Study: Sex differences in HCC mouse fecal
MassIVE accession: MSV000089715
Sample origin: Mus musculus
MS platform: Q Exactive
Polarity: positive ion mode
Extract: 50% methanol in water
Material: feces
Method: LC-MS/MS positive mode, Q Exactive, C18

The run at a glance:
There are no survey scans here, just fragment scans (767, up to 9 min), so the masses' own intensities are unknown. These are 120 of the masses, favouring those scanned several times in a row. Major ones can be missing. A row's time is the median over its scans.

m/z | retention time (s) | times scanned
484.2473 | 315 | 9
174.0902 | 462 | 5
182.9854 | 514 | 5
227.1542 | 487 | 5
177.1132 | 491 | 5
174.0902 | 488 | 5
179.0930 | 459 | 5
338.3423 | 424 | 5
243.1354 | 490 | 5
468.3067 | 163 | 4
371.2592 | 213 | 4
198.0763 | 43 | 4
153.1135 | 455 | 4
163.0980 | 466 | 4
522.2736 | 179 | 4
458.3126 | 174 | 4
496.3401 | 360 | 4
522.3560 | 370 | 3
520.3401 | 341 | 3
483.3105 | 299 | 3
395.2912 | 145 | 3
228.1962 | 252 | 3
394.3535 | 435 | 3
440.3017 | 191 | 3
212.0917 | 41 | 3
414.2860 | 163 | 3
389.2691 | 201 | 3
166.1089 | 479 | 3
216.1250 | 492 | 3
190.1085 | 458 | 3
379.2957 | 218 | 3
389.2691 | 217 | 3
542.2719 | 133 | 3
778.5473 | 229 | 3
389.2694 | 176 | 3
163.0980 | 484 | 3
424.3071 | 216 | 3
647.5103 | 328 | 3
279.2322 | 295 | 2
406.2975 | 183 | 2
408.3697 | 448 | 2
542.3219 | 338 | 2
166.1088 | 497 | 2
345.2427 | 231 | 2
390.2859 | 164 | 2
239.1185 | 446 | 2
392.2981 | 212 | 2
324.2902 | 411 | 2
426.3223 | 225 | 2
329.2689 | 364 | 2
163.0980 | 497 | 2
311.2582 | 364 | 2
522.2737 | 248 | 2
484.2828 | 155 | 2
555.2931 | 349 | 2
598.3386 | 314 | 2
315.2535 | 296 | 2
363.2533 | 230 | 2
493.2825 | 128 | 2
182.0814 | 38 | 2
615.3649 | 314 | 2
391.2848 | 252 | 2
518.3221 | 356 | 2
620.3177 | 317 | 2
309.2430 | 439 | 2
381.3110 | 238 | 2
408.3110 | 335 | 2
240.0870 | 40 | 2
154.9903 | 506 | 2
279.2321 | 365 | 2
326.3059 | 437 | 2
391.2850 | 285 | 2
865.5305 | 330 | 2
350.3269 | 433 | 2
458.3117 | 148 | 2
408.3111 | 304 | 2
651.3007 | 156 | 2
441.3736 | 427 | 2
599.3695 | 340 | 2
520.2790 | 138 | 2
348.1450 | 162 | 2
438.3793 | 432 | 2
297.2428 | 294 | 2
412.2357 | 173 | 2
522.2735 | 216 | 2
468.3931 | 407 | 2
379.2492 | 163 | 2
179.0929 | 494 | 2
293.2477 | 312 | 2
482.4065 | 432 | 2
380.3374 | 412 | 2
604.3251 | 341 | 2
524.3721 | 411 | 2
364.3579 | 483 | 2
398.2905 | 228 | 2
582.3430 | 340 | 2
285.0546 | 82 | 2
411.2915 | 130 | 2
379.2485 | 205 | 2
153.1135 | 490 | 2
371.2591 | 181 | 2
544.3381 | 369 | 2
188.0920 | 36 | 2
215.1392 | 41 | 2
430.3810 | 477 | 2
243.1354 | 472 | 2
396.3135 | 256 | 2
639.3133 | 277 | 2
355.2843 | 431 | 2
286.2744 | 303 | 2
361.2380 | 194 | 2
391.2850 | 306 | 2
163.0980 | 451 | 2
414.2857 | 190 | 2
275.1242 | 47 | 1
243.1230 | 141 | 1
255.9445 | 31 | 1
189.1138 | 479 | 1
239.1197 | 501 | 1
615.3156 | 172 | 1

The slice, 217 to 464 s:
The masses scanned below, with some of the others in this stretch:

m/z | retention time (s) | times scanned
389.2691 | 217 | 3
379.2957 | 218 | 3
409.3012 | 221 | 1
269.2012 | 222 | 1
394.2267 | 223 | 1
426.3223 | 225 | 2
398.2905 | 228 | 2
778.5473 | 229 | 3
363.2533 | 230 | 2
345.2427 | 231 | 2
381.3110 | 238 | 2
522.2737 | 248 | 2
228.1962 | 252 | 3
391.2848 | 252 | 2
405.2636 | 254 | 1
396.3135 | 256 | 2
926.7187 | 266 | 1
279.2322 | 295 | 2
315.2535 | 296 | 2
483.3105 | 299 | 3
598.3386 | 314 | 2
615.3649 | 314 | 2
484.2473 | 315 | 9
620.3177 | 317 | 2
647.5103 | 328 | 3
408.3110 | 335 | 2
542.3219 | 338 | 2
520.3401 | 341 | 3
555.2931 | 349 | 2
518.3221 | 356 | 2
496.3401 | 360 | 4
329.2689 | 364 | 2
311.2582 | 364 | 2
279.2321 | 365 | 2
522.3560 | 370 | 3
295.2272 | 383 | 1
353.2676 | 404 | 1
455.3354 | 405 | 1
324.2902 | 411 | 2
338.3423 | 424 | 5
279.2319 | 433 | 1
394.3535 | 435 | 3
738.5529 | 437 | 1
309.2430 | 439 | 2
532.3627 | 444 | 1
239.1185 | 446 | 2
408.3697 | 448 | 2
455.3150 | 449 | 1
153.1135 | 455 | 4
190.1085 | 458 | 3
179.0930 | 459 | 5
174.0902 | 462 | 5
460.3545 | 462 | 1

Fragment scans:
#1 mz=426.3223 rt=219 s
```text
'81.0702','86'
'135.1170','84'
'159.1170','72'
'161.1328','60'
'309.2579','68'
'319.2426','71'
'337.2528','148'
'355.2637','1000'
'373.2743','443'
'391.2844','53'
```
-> [M+NH4]+ of C24H40O5, probably Muricholic acid, CC(CCC(=O)O)C1CCC2C3C(O)C(O)C4CC(O)CCC4(C)C3CCC12C. Class: Steroids and steroid derivatives.
Ranked candidates for C24H40O5 [M+NH4]+:
- 0.71 Muricholic acid, CC(CCC(=O)O)C1CCC2C3C(O)C(O)C4CC(O)CCC4(C)C3CCC12C
- 0.05 CC(CCC(=O)O)C1CCC2C3C(O)CC4CC(O)CCC4(C)C3C(O)CC12C
- 0.24 other
Fragment ions:
- m/z 81.0702 C6H9+
- m/z 135.1170 C10H15+
- m/z 159.1170 C12H15+
- m/z 161.1328 C12H17+
- m/z 309.2579 C23H33+
- m/z 337.2528 C24H33O+
- m/z 355.2637 C24H35O2+
- m/z 373.2743 C24H37O3+ loss of 2 H2O + NH3
- m/z 391.2844 C24H39O4+ loss of H2O + NH3

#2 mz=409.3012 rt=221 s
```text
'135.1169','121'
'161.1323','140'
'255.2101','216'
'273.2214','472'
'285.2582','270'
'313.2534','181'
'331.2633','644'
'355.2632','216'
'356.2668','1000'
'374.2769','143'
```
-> Fragments with one fitting formula: 161.1323 C12H17+, 135.1169 C10H15+. No formula scored well. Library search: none.

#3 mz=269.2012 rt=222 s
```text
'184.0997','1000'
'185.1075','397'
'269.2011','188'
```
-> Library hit: 6PPD; C18H24N2; [M+H]+; CC(C)CC(C)Nc1ccc(Nc2ccccc2)cc1.
Fragment ions:
- m/z 184.0997 C12H12N2+•
- m/z 185.1075 C12H13N2+ loss of C6H12
- m/z 269.2011 precursor

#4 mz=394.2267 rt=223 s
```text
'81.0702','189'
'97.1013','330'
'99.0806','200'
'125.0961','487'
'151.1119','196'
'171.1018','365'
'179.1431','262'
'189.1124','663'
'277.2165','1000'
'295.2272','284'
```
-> Fragments with one fitting formula: 171.1018 C9H15O3+, 151.1119 C10H15O+, 125.0961 C8H13O+, 99.0806 C6H11O+, 97.1013 C7H13+, 81.0702 C6H9+. Candidate ion formulas, none certain: C18H36NO6S+ 0.14. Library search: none.

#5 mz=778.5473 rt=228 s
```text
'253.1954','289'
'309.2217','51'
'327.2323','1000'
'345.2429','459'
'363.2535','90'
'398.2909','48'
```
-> Best ion formula, uncertain: C44H76NO10+. Another ion of the same compound would help confirm this.
Fragment ions:
- m/z 253.1954 C19H25+
- m/z 309.2217 C22H29O+
- m/z 327.2323 C22H31O2+
- m/z 345.2429 C22H33O3+
- m/z 363.2535 C22H35O4+
- m/z 398.2909 C22H40NO5+

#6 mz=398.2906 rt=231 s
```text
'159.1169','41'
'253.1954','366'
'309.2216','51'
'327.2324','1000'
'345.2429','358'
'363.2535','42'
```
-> Ion C22H40NO5+, likely [M+NH4]+ of C22H36O5; structure open. Class: Steroids and steroid derivatives.
Ranked candidates for C22H36O5 [M+NH4]+:
- 0.40 Bisnorcholic acid, CC(C(=O)O)C1CCC2C3C(O)CC4CC(O)CCC4(C)C3CC(O)C12C
- 0.08 Dinoravicholic acid, CC(C(=O)O)C1C(O)CC2C3C(O)CC4CC(O)CCC4(C)C3CCC21C
- 0.05 Dinorhyocholic acid, CC(C(=O)O)C1CCC2C3C(O)C(O)C4CC(O)CCC4(C)C3CCC12C
- 0.47 other
Fragment ions:
- m/z 159.1169 C12H15+
- m/z 253.1954 C19H25+
- m/z 309.2216 C22H29O+
- m/z 327.2324 C22H31O2+
- m/z 345.2429 C22H33O3+ loss of 2 H2O + NH3
- m/z 363.2535 C22H35O4+ loss of H2O + NH3

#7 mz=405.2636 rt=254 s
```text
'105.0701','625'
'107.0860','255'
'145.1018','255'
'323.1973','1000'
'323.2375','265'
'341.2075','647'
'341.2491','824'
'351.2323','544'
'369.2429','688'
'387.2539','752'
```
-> Ion C24H37O5+, likely [M+H]+ of C24H36O5; structure open. Class: Steroids and steroid derivatives.
Ranked candidates for C24H36O5 [M+H]+:
- 0.08 6,7-diketolithocholic acid, CC(CCC(=O)O)C1CCC2C3C(=O)C(=O)C4CC(O)CCC4(C)C3CCC12C
- 0.04 3alpha-Hydroxy-1,7-dioxo-5beta-cholan-24-oic Acid, CC(CCC(=O)O)C1CCC2C3C(=O)CC4CC(O)CC(=O)C4(C)C3CCC12C
- 0.04 2beta,3beta-Dihydroxy-6-oxo-5alpha-chol-7-en-24-oic acid, CC(CCC(=O)O)C1CCC2C3=CC(=O)C4CC(O)C(O)CC4(C)C3CCC21C
- 0.84 other
Fragment ions:
- m/z 105.0701 C8H9+
- m/z 107.0860 C8H11+
- m/z 145.1018 C11H13+
- m/z 323.2375 C23H31O+
- m/z 351.2323 C24H31O2+ loss of 3 H2O
- m/z 369.2429 C24H33O3+ loss of 2 H2O
- m/z 387.2539 C24H35O4+ loss of H2O

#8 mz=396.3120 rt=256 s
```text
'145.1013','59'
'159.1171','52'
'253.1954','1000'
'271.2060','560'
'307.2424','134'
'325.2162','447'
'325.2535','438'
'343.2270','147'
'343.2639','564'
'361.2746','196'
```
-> Ion C23H42NO4+, likely [M+NH4]+ of C23H38O4; structure open. Much of the strong signal is not assigned to this ion.

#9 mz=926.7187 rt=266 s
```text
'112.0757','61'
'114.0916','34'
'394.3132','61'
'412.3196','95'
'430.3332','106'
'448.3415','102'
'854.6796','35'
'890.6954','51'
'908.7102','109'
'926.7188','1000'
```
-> Mass differences fit H2O to 908.7102. Fragments with one fitting formula: 114.0916 C6H12NO+, 112.0757 C6H10NO+. No formula scored well. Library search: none.

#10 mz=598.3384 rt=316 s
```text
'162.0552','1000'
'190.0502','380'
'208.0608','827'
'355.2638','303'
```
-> Candidate ion formulas, none certain: C34H48NO8+ 0.84. Assuming C34H48NO8+: assigned ions: 355.2638 C24H35O2+, 208.0608 C10H10NO4+, 190.0502 C10H8NO3+, 162.0552 C9H8NO2+. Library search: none.

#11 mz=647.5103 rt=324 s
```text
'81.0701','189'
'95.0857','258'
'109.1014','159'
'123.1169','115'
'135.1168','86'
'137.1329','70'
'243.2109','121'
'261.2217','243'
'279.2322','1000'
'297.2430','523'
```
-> Best ion formula, uncertain: C36H71O9+.
Fragment ions:
- m/z 81.0701 C6H9+
- m/z 95.0857 C7H11+
- m/z 109.1014 C8H13+
- m/z 123.1169 C9H15+
- m/z 135.1168 C10H15+
- m/z 137.1329 C10H17+
- m/z 243.2109 C18H27+
- m/z 261.2217 C18H29O+
- m/z 279.2322 C18H31O2+
- m/z 297.2430 C18H33O3+

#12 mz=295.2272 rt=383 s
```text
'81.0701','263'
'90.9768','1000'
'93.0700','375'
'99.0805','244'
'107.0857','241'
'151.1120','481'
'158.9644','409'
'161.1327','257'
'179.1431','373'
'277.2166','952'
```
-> Composition C18H31O3+; not identified further.
Fragment ions:
- m/z 81.0701 C6H9+
- m/z 93.0700 C7H9+
- m/z 99.0805 C6H11O+
- m/z 107.0857 C8H11+
- m/z 151.1120 C10H15O+
- m/z 161.1327 C12H17+
- m/z 179.1431 C12H19O+
- m/z 277.2166 C18H29O2+ loss of H2O

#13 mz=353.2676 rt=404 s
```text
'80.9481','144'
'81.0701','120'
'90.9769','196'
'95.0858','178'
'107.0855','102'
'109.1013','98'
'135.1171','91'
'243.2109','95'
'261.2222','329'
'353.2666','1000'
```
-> Fragments with one fitting formula: 135.1171 C10H15+, 109.1013 C8H13+, 107.0855 C8H11+, 95.0858 C7H11+, 81.0701 C6H9+. No formula scored well. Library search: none.

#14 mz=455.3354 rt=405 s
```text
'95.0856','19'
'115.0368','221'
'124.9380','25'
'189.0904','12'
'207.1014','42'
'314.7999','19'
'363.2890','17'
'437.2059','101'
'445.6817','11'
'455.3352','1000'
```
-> Best ion formula, uncertain: C24H48NaO6+.
Fragment ions:
- m/z 95.0856 C7H11+
- m/z 115.0368 C3H8NaO3+
- m/z 363.2890 C23H39O3+
- m/z 455.3352 precursor

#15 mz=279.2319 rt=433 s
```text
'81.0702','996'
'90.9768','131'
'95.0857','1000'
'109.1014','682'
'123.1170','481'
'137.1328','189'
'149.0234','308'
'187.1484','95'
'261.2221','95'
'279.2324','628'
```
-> Probably FA 18:3, C18H30O2, as [M+H]+.
Fragment ions:
- m/z 81.0702 C6H9+
- m/z 95.0857 C7H11+
- m/z 109.1014 C8H13+
- m/z 123.1170 C9H15+
- m/z 137.1328 C10H17+
- m/z 261.2221 C18H29O+ loss of H2O
- m/z 279.2324 precursor

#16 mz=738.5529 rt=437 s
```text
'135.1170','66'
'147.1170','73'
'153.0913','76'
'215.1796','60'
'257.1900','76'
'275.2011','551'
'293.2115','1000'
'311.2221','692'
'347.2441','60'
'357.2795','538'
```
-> Best ion formula, uncertain: C42H76NO9+.
Fragment ions:
- m/z 135.1170 C10H15+
- m/z 147.1170 C11H15+
- m/z 153.0913 C9H13O2+
- m/z 215.1796 C16H23+
- m/z 257.1900 C18H25O+
- m/z 275.2011 C18H27O2+
- m/z 293.2115 C18H29O3+
- m/z 311.2221 C18H31O4+
- m/z 347.2441 C18H35O6+
- m/z 357.2795 C24H37O2+

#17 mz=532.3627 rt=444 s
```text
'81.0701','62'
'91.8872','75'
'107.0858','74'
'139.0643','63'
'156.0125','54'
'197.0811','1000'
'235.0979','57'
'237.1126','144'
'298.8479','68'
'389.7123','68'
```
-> Ion C31H50NO6+, likely [M+NH4]+ of C31H46O6; structure open.
Fragment ions:
- m/z 81.0701 C6H9+
- m/z 107.0858 C8H11+
- m/z 197.0811 C10H13O4+
- m/z 237.1126 C13H17O4+

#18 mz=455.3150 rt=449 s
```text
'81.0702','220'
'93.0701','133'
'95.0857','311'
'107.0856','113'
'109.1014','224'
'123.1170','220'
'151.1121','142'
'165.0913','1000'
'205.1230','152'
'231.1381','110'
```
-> Tentatively 13'-carboxy-alpha-tocotrienol, CC(=CCCC(C)=CCCC1(C)CCc2c(C)c(O)c(C)c(C)c2O1)CCC=C(C)C(=O)O or a related isomer (C29H42O4, [M+H]+). Class: Prenol lipids.
Ranked candidates for C29H42O4 [M+H]+:
- 0.36 13'-carboxy-alpha-tocotrienol, CC(=CCCC(C)=CCCC1(C)CCc2c(C)c(O)c(C)c(C)c2O1)CCC=C(C)C(=O)O
- 0.07 CC(=CCCC1(C)CCc2cc(O)c(C)c(C)c2O1)CCC=C(C)CC(C)C=C(C)C(=O)O
- 0.57 other
Fragment ions:
- m/z 81.0702 C6H9+
- m/z 93.0701 C7H9+
- m/z 95.0857 C7H11+
- m/z 107.0856 C8H11+
- m/z 109.1014 C8H13+
- m/z 123.1170 C9H15+
- m/z 151.1121 C10H15O+
- m/z 165.0913 C10H13O2+
- m/z 205.1230 C13H17O2+
- m/z 231.1381 C15H19O2+

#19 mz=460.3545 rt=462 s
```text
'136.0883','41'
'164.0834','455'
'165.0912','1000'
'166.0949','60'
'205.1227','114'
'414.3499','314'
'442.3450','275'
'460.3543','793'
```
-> Mass differences fit H2O to 442.3450, CH2O2 to 414.3499. Fragments with one fitting formula: 165.0912 C10H13O2+. Candidate ion formulas, none certain: C25H51NO4P+ 0.74. If right, neutral C25H50NO4P, [M+H]+. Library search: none.

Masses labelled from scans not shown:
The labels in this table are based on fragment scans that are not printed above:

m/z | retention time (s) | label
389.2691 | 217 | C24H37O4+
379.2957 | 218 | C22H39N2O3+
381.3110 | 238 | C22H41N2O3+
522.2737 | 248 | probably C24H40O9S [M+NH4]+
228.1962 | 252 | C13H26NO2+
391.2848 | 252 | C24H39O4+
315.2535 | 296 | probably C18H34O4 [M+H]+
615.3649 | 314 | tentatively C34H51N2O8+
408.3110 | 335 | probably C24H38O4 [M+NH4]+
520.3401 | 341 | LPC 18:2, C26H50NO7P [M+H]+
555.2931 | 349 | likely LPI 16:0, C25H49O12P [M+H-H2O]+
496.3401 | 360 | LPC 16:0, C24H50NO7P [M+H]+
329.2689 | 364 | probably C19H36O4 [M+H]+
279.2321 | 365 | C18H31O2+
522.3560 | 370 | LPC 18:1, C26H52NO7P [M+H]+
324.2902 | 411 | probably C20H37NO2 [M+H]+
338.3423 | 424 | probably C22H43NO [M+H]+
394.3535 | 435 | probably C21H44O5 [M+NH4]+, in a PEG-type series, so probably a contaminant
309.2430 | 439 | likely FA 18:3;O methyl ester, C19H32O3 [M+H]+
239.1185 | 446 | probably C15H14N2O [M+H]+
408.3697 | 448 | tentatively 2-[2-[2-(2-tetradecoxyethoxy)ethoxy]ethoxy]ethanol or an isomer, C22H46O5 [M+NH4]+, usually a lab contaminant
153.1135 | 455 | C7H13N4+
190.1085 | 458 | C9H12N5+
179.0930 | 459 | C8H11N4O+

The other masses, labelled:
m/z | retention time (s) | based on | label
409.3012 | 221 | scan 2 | unknown
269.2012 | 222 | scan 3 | putatively 6PPD, C18H24N2 [M+H]+, usually a lab contaminant
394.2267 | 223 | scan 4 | unknown
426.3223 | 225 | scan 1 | likely Muricholic acid, C24H40O5 [M+NH4]+
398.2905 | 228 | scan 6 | probably C22H36O5 [M+NH4]+
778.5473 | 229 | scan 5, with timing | probably [2M+NH4]+ of the molecule that gives 398.2905 (C22H36O5)
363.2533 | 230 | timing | probably [M+H-H2O]+ of the molecule that gives 398.2905 (C22H36O5)
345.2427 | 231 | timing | probably [M+H-2H2O]+ of the molecule that gives 398.2905 (C22H36O5)
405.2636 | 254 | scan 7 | probably C24H36O5 [M+H]+
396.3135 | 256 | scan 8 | probably C23H38O4 [M+NH4]+ (the spectrum may be mixed)
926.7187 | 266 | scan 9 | unknown
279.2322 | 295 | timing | probably [M+H-2H2O]+ of the molecule that gives 315.2535 (C18H34O4)
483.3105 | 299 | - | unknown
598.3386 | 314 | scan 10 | unknown
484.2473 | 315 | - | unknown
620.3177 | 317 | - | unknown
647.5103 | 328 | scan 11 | tentatively C36H71O9+
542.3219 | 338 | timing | probably [M+Na]+ of the molecule that gives 520.3401 (LPC 18:2)
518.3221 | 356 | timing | probably [M+Na]+ of the molecule that gives 496.3401 (LPC 16:0)
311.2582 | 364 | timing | probably [M+H-H2O]+ of the molecule that gives 329.2689 (C19H36O4)
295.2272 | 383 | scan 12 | C18H31O3+
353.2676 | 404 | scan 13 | unknown
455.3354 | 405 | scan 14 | tentatively C24H48NaO6+
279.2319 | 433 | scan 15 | likely FA 18:3, C18H30O2 [M+H]+
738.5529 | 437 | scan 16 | tentatively C42H76NO9+
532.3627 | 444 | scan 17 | probably C31H46O6 [M+NH4]+
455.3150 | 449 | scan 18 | tentatively 13'-carboxy-alpha-tocotrienol or an isomer, C29H42O4 [M+H]+
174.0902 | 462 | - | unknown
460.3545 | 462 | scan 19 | unknown

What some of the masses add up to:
- At 228 s, 4 masses probably come from one molecule, C22H36O5: 398.2905 [M+NH4]+, 363.2533 [M+H-H2O]+, 345.2427 [M+H-2H2O]+ and 778.5473 [2M+NH4]+.
- At 296 s, 2 masses probably come from one molecule, C18H34O4: 315.2535 [M+H]+ and 279.2322 [M+H-2H2O]+.
- At 341 s, 2 masses probably come from one molecule, LPC 18:2 (C26H50NO7P): 520.3401 [M+H]+ and 542.3219 [M+Na]+.
- At 360 s, 2 masses probably come from one molecule, LPC 16:0 (C24H50NO7P): 496.3401 [M+H]+ and 518.3221 [M+Na]+.
- At 364 s, 2 masses probably come from one molecule, C19H36O4: 329.2689 [M+H]+ and 311.2582 [M+H-H2O]+.